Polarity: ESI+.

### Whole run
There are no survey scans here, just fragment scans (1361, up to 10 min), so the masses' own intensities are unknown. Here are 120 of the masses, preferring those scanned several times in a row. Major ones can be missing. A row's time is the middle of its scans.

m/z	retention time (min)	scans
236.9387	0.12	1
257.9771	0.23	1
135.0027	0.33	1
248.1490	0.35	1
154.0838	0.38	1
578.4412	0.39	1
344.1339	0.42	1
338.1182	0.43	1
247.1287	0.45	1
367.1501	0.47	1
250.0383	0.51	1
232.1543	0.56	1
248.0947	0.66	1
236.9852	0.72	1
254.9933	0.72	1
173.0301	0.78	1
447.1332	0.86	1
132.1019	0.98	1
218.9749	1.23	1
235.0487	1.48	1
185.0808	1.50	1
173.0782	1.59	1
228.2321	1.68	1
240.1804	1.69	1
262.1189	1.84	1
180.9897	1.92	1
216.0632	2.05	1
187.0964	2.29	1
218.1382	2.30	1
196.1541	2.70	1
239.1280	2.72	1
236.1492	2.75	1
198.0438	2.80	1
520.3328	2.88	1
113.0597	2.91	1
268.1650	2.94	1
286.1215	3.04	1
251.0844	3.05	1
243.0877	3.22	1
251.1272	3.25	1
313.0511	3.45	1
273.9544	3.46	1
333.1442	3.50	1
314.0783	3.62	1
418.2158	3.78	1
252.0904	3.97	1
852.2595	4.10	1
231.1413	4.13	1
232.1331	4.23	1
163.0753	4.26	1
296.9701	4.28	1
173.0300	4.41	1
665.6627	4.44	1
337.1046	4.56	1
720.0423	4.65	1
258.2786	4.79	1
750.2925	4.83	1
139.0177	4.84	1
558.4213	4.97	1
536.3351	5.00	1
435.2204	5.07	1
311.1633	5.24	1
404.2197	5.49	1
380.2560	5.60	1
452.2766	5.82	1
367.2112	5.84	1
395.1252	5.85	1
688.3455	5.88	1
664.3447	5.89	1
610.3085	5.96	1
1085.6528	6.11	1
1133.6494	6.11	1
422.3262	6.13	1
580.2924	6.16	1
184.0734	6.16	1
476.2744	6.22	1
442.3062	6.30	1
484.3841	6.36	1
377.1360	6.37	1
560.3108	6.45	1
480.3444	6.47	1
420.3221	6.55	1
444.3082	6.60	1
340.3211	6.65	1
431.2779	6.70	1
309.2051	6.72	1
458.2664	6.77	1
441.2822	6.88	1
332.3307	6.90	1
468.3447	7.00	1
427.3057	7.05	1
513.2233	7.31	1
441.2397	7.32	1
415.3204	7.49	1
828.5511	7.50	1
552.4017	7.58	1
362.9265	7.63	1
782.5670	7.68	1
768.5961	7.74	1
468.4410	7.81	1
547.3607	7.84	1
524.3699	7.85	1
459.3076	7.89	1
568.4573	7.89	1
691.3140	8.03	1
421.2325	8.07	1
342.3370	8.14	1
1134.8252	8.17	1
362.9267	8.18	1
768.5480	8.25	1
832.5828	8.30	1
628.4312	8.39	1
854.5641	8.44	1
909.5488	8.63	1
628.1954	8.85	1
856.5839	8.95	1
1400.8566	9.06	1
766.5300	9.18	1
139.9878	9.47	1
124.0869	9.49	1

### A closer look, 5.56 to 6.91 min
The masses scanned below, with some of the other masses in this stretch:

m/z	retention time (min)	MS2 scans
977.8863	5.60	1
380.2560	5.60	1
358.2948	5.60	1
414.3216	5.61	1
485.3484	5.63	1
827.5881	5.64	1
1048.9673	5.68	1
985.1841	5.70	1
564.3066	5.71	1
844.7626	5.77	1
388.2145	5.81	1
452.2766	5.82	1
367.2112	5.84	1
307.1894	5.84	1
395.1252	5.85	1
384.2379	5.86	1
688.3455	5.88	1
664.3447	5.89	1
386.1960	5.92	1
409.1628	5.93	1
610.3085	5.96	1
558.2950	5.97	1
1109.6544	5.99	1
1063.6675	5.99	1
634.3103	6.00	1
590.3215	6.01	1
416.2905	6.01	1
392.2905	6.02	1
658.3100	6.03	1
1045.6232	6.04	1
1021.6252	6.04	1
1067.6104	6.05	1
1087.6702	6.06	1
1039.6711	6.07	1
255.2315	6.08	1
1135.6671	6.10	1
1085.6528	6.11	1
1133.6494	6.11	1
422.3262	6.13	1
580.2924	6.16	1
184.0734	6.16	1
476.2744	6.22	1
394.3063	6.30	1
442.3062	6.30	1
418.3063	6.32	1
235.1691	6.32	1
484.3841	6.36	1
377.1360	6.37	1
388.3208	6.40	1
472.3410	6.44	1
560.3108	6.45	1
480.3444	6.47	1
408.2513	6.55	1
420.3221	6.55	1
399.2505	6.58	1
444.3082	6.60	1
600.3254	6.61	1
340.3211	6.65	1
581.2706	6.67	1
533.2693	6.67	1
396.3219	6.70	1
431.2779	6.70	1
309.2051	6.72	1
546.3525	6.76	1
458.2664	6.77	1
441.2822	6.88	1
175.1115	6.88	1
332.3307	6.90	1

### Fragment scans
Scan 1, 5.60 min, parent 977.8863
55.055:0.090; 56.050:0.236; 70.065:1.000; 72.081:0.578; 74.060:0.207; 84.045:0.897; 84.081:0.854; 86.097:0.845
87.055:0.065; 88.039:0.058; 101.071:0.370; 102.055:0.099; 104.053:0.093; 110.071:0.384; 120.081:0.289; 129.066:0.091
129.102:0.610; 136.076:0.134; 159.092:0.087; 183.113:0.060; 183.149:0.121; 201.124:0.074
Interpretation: Fragments with one fitting formula: 159.092 C10H11N2+, 136.076 C8H10NO+, 129.102 C6H13N2O+, 129.066 C5H9N2O2+, 120.081 C8H10N+, 110.071 C5H8N3+, 102.055 C4H8NO2+, 101.071 C4H9N2O+, 88.039 C3H6NO2+, 87.055 C3H7N2O+, 86.097 C5H12N+, 84.081 C5H10N+, 84.045 C4H6NO+, 74.060 C3H8NO+, 72.081 C4H10N+, 70.065 C4H8N+, 56.050 C3H6N+, 55.055 C4H7+. Possible markers: 120.081 (phenylalanine immonium), 110.071 (histidine immonium), 86.097 (leucine or isoleucine immonium).

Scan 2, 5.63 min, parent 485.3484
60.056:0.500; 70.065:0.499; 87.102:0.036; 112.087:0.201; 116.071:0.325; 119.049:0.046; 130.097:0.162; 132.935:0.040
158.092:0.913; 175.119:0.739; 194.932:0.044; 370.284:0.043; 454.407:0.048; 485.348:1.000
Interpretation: Likely formula C28H44N4O3 ([M+H]+, ion C28H45N4O3+). Estimated probability 0.98. Likely class: Carboxylic acids and derivatives.
Assigned peaks:
  m/z 485.348 precursor
  m/z 175.119 C6H15N4O2+
  m/z 158.092 C6H12N3O2+
  m/z 130.097 C5H12N3O+
  m/z 119.049 C8H7O+
  m/z 116.071 C5H10NO2+
  m/z 112.087 C5H10N3+
  m/z 70.065 C4H8N+

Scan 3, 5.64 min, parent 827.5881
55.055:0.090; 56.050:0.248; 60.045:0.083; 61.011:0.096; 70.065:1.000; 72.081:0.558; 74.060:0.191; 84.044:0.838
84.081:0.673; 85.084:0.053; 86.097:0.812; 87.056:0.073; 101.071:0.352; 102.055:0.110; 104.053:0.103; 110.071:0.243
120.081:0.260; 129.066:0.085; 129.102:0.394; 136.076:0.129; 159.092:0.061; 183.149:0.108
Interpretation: Fragments with one fitting formula: 159.092 C10H11N2+, 136.076 C8H10NO+, 129.102 C6H13N2O+, 129.066 C5H9N2O2+, 120.081 C8H10N+, 110.071 C5H8N3+, 102.055 C4H8NO2+, 101.071 C4H9N2O+, 87.056 C3H7N2O+, 86.097 C5H12N+, 84.081 C5H10N+, 84.044 C4H6NO+, 74.060 C3H8NO+, 72.081 C4H10N+, 70.065 C4H8N+, 60.045 C2H6NO+, 56.050 C3H6N+, 55.055 C4H7+. Possible markers: 120.081 (phenylalanine immonium), 110.071 (histidine immonium), 86.097 (leucine or isoleucine immonium).

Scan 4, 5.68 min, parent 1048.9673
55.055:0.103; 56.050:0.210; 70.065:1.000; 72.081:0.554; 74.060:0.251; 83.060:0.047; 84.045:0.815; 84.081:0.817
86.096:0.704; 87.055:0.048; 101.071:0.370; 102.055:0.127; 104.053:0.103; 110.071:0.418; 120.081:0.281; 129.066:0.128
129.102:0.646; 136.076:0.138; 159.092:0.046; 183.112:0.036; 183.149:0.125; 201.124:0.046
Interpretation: Fragments with one fitting formula: 136.076 C8H10NO+, 129.102 C6H13N2O+, 129.066 C5H9N2O2+, 120.081 C8H10N+, 110.071 C5H8N3+, 102.055 C4H8NO2+, 101.071 C4H9N2O+, 86.096 C5H12N+, 84.081 C5H10N+, 84.045 C4H6NO+, 74.060 C3H8NO+, 72.081 C4H10N+, 70.065 C4H8N+, 56.050 C3H6N+, 55.055 C4H7+. Possible markers: 120.081 (phenylalanine immonium), 110.071 (histidine immonium), 86.096 (leucine or isoleucine immonium).

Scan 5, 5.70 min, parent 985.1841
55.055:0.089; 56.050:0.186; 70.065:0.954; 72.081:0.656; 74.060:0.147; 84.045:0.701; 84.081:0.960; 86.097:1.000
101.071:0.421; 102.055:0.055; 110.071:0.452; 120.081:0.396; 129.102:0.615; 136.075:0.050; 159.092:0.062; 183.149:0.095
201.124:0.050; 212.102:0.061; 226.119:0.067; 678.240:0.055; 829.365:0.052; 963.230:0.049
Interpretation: Fragments with one fitting formula: 159.092 C10H11N2+, 129.102 C6H13N2O+, 120.081 C8H10N+, 110.071 C5H8N3+, 102.055 C4H8NO2+, 101.071 C4H9N2O+, 86.097 C5H12N+, 84.081 C5H10N+, 84.045 C4H6NO+, 74.060 C3H8NO+, 72.081 C4H10N+, 70.065 C4H8N+, 56.050 C3H6N+, 55.055 C4H7+. Possible markers: 120.081 (phenylalanine immonium), 110.071 (histidine immonium), 86.097 (leucine or isoleucine immonium).

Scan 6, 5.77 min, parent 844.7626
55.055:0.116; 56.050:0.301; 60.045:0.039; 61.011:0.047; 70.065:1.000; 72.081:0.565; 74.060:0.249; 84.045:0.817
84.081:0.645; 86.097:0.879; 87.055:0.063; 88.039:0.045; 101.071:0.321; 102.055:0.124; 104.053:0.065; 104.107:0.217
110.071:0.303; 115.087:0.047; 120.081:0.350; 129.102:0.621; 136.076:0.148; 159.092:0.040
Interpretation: Fragments with one fitting formula: 136.076 C8H10NO+, 129.102 C6H13N2O+, 120.081 C8H10N+, 110.071 C5H8N3+, 104.107 C5H14NO+, 102.055 C4H8NO2+, 101.071 C4H9N2O+, 87.055 C3H7N2O+, 86.097 C5H12N+, 84.081 C5H10N+, 84.045 C4H6NO+, 74.060 C3H8NO+, 72.081 C4H10N+, 70.065 C4H8N+, 56.050 C3H6N+, 55.055 C4H7+. Possible markers: 120.081 (phenylalanine immonium), 110.071 (histidine immonium), 104.107 (choline).

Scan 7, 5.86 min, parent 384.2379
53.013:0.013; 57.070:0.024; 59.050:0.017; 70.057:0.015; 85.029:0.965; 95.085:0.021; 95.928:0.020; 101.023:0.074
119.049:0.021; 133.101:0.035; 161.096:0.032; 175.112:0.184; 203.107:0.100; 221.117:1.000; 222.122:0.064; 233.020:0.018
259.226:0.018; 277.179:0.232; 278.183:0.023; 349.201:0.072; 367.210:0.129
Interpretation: Best ion formula, uncertain: C20H34NO6+. Estimated probability 0.72.
Assigned peaks:
  m/z 367.210 C20H31O6+
  m/z 349.201 C20H29O5+
  m/z 277.179 C17H25O3+
  m/z 221.117 C13H17O3+
  m/z 203.107 C13H15O2+
  m/z 175.112 C12H15O+
  m/z 101.023 C4H5O3+
  m/z 85.029 C4H5O2+

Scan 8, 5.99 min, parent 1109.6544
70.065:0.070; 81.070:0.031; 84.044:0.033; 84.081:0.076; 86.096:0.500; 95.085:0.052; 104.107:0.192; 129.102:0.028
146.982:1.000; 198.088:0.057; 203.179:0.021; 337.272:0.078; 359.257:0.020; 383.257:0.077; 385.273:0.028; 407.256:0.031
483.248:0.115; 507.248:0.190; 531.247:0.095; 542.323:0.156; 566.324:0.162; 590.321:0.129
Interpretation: Best ion formula, uncertain: C56H100N2NaO14P2+. Estimated probability 0.85. Likely class: Glycerophospholipids.
Assigned peaks:
  m/z 337.272 C19H38NaO3+
  m/z 146.982 C2H5NaO4P+
  m/z 104.107 C5H14NO+
  m/z 95.085 C7H11+
  m/z 86.096 C5H12N+
  m/z 84.081 C5H10N+
  m/z 70.065 C4H8N+

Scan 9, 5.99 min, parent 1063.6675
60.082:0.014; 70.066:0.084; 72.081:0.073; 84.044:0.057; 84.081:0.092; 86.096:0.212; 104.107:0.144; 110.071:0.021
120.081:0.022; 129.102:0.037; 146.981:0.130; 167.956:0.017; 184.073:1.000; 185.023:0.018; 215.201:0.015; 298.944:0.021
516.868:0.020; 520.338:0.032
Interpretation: Fragments with one fitting formula: 104.107 C5H14NO+, 86.096 C5H12N+, 84.081 C5H10N+, 84.044 C4H6NO+, 72.081 C4H10N+, 70.066 C4H8N+.

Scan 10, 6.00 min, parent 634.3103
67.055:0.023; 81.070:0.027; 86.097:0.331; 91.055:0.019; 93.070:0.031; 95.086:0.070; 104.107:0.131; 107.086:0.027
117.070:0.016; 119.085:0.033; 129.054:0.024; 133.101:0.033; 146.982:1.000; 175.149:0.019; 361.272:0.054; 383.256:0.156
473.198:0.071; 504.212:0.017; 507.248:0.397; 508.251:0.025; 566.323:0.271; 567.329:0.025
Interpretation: Fragments with one fitting formula: 104.107 C5H14NO+, 95.086 C7H11+, 86.097 C5H12N+. Possible markers: 86.097 (leucine or isoleucine immonium).

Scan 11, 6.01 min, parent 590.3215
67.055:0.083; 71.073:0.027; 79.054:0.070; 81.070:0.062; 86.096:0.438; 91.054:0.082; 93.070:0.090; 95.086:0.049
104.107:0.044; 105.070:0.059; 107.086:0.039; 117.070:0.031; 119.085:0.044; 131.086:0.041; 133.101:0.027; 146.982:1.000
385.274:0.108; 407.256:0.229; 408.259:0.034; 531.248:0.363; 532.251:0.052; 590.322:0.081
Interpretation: Tentatively the lipid LPC 22:6 (C30H50NO7P, [M+Na]+). Estimated probability 0.60.
Assigned peaks:
  m/z 590.322 precursor
  m/z 531.248 C27H41NaO7P+
  m/z 385.274 C25H37O3+
  m/z 146.982 C2H5NaO4P+
  m/z 131.086 C10H11+
  m/z 119.085 C9H11+
  m/z 105.070 C8H9+
  m/z 104.107 C5H14NO+
  m/z 95.086 C7H11+
  m/z 93.070 C7H9+
  m/z 91.054 C7H7+
  m/z 86.096 C5H12N+
  m/z 81.070 C6H9+
  m/z 79.054 C6H7+
  m/z 67.055 C5H7+

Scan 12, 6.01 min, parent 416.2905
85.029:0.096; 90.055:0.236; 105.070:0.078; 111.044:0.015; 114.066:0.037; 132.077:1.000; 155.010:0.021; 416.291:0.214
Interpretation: Ranked ion formulas (unconfirmed): C24H38N3O3+, score 0.83. Top candidate: [M+H]+ of C24H37N3O3. Assuming C24H38N3O3+: assigned product ions: 132.077 C4H10N3O2+, 105.070 C8H9+, 90.055 C3H8NO2+, 85.029 C4H5O2+.

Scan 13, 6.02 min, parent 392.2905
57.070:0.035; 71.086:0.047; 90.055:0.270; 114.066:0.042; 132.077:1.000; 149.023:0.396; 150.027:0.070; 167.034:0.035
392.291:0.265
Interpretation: Best ion formula, uncertain: C22H38N3O3+. Estimated probability 0.65. Likely class: Carboxylic acids and derivatives.
Assigned peaks:
  m/z 392.291 precursor
  m/z 149.023 C8H5O3+
  m/z 132.077 C4H10N3O2+
  m/z 114.066 C4H8N3O+
  m/z 90.055 C3H8NO2+
  m/z 71.086 C5H11+

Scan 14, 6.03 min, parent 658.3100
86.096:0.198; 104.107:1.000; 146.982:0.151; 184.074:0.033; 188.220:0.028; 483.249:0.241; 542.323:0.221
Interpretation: Fragments with one fitting formula: 104.107 C5H14NO+, 86.096 C5H12N+. Possible markers: 104.107 (choline).

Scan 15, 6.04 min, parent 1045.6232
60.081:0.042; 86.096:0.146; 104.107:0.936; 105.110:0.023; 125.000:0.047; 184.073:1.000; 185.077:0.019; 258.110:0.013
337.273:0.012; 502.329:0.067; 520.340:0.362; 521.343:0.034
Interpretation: Fragments with one fitting formula: 104.107 C5H14NO+, 86.096 C5H12N+. Possible markers: 104.107 (choline).

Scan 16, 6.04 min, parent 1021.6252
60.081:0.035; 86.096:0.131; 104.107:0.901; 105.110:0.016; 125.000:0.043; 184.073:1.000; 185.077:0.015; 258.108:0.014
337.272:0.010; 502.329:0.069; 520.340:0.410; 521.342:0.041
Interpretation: Fragments with one fitting formula: 104.107 C5H14NO+, 86.096 C5H12N+. Possible markers: 104.107 (choline).

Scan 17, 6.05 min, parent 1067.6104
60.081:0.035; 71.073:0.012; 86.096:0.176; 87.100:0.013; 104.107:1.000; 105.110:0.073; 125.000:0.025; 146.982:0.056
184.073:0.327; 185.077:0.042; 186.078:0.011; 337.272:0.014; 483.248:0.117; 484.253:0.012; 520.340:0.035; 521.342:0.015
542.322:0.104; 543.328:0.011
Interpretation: Fragments with one fitting formula: 104.107 C5H14NO+, 86.096 C5H12N+. Possible markers: 104.107 (choline).

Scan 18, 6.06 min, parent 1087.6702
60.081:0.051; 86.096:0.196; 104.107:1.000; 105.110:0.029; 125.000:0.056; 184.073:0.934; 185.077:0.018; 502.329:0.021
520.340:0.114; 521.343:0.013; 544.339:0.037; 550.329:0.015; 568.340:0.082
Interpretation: Best ion formula, uncertain: C56H101N2O14P2+. Estimated probability 0.59.
Assigned peaks:
  m/z 184.073 C5H15NO4P+
  m/z 125.000 C2H6O4P+
  m/z 104.107 C5H14NO+
  m/z 86.096 C5H12N+
  m/z 60.081 C3H10N+

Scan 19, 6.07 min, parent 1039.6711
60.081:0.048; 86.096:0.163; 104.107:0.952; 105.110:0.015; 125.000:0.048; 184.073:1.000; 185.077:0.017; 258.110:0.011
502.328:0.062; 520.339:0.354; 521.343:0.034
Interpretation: Best ion formula, uncertain: C52H101N2O14P2+. Estimated probability 0.84. Likely class: Glycerophospholipids.
Assigned peaks:
  m/z 502.328 C26H49NO6P+
  m/z 184.073 C5H15NO4P+
  m/z 125.000 C2H6O4P+
  m/z 104.107 C5H14NO+
  m/z 86.096 C5H12N+
  m/z 60.081 C3H10N+

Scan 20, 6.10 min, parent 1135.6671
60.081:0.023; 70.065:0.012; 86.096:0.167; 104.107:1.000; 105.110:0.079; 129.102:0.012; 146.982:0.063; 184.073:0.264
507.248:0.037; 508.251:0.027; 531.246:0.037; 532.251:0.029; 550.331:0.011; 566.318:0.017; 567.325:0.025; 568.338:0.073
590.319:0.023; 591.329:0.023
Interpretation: Likely the lipid LPC 22:6 (C30H50NO7P, [2M+H]+). Another ion of the same compound would help confirm this. Estimated probability 0.76.
Assigned peaks:
  m/z 184.073 C5H15NO4P+
  m/z 104.107 C5H14NO+
  m/z 86.096 C5H12N+

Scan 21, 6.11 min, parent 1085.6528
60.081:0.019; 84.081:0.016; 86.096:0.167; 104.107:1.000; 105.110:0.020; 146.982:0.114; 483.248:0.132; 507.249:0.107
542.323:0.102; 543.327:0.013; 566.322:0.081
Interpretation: Best ion formula, uncertain: C54H100N2NaO14P2+. Estimated probability 0.64.
Assigned peaks:
  m/z 146.982 C2H5NaO4P+
  m/z 104.107 C5H14NO+
  m/z 86.096 C5H12N+

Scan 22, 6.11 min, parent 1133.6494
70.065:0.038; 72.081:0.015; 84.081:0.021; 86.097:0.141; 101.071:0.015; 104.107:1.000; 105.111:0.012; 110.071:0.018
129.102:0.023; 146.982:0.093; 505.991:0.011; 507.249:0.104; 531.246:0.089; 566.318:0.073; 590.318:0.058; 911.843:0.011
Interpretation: Fragments with one fitting formula: 104.107 C5H14NO+, 86.097 C5H12N+. Possible markers: 104.107 (choline).

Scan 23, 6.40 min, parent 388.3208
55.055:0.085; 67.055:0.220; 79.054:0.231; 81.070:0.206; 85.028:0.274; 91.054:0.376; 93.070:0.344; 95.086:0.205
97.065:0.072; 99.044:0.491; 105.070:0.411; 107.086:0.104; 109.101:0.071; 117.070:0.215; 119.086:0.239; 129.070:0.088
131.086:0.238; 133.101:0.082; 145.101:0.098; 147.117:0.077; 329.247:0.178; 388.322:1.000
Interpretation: Composition C25H42NO2+; not identified further. Estimated probability 0.99.
Assigned peaks:
  m/z 388.322 precursor
  m/z 329.247 C22H33O2+
  m/z 147.117 C11H15+
  m/z 145.101 C11H13+
  m/z 133.101 C10H13+
  m/z 131.086 C10H11+
  m/z 129.070 C10H9+
  m/z 119.086 C9H11+
  m/z 117.070 C9H9+
  m/z 109.101 C8H13+
  m/z 107.086 C8H11+
  m/z 105.070 C8H9+
  m/z 99.044 C5H7O2+
  m/z 97.065 C6H9O+
  m/z 95.086 C7H11+
  m/z 93.070 C7H9+
  m/z 91.054 C7H7+
  m/z 85.028 C4H5O2+
  m/z 81.070 C6H9+
  m/z 79.054 C6H7+
  m/z 67.055 C5H7+
  m/z 55.055 C4H7+

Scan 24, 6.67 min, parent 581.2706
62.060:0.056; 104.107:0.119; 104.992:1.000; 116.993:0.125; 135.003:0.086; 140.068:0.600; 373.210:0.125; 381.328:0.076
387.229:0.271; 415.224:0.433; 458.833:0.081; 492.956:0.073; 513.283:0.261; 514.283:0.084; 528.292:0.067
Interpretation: Fragments with one fitting formula: 104.107 C5H14NO+, 62.060 C2H8NO+.

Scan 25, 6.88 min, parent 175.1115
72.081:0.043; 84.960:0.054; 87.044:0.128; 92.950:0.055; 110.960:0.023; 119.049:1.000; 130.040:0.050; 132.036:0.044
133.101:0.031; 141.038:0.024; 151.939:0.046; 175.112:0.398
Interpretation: Best ion formula, uncertain: C12H15O+. May be an in-source fragment. Estimated probability 0.53.
Assigned peaks:
  m/z 175.112 precursor
  m/z 119.049 C8H7O+

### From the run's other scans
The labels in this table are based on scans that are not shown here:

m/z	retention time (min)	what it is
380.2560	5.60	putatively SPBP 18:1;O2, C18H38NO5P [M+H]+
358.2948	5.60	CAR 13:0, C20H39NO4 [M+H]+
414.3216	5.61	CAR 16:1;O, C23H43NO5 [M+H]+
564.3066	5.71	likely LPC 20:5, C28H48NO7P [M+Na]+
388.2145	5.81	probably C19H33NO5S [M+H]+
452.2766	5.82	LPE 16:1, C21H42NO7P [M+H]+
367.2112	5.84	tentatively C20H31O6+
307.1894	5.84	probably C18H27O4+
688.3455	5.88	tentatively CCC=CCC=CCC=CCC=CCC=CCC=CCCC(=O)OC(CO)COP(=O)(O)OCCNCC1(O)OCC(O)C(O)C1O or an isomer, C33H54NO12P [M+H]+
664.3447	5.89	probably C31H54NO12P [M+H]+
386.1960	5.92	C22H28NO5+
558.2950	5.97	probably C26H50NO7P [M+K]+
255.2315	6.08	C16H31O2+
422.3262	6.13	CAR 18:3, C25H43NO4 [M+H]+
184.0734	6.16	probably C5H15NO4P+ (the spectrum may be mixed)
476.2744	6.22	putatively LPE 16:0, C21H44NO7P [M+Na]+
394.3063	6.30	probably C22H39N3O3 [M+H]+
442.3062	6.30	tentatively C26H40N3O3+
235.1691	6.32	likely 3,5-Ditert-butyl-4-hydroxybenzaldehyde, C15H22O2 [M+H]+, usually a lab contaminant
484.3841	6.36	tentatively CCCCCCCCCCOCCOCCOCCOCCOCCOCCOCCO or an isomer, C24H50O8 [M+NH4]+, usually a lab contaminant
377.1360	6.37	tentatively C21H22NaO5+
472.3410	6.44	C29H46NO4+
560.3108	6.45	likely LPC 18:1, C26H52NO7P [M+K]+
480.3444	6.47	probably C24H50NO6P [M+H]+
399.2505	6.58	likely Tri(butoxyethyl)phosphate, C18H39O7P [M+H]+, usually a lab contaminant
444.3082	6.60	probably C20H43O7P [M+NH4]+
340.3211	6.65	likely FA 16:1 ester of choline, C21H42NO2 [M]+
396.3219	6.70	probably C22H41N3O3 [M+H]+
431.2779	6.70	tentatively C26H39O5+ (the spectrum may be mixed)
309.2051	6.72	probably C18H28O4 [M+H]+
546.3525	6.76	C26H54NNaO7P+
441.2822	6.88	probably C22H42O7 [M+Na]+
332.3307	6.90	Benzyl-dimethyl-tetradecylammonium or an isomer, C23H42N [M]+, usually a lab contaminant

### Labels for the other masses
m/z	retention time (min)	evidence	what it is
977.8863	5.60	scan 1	unlabelled
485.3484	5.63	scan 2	probably C28H44N4O3 [M+H]+
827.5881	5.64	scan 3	unlabelled
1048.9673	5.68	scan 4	unlabelled
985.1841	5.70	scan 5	unlabelled
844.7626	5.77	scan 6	unlabelled
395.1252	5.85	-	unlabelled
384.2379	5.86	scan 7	tentatively C20H34NO6+
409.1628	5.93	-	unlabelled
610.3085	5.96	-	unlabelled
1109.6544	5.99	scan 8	tentatively C56H100N2NaO14P2+
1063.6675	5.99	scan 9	unlabelled
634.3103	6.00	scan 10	unlabelled
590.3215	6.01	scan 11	tentatively LPC 22:6, C30H50NO7P [M+Na]+
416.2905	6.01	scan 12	unlabelled
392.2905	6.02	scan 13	tentatively C22H38N3O3+
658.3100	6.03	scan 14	unlabelled
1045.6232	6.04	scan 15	unlabelled
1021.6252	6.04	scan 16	unlabelled
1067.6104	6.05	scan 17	unlabelled
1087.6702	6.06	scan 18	tentatively C56H101N2O14P2+
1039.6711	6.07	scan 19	tentatively C52H101N2O14P2+
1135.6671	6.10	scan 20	likely LPC 22:6, C30H50NO7P [2M+H]+
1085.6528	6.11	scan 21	tentatively C54H100N2NaO14P2+
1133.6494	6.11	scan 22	unlabelled
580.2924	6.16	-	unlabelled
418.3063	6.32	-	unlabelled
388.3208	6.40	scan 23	C25H42NO2+
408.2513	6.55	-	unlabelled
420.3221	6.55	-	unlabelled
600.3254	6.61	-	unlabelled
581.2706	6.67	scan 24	unlabelled
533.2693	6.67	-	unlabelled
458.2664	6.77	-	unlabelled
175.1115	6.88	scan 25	tentatively C12H15O+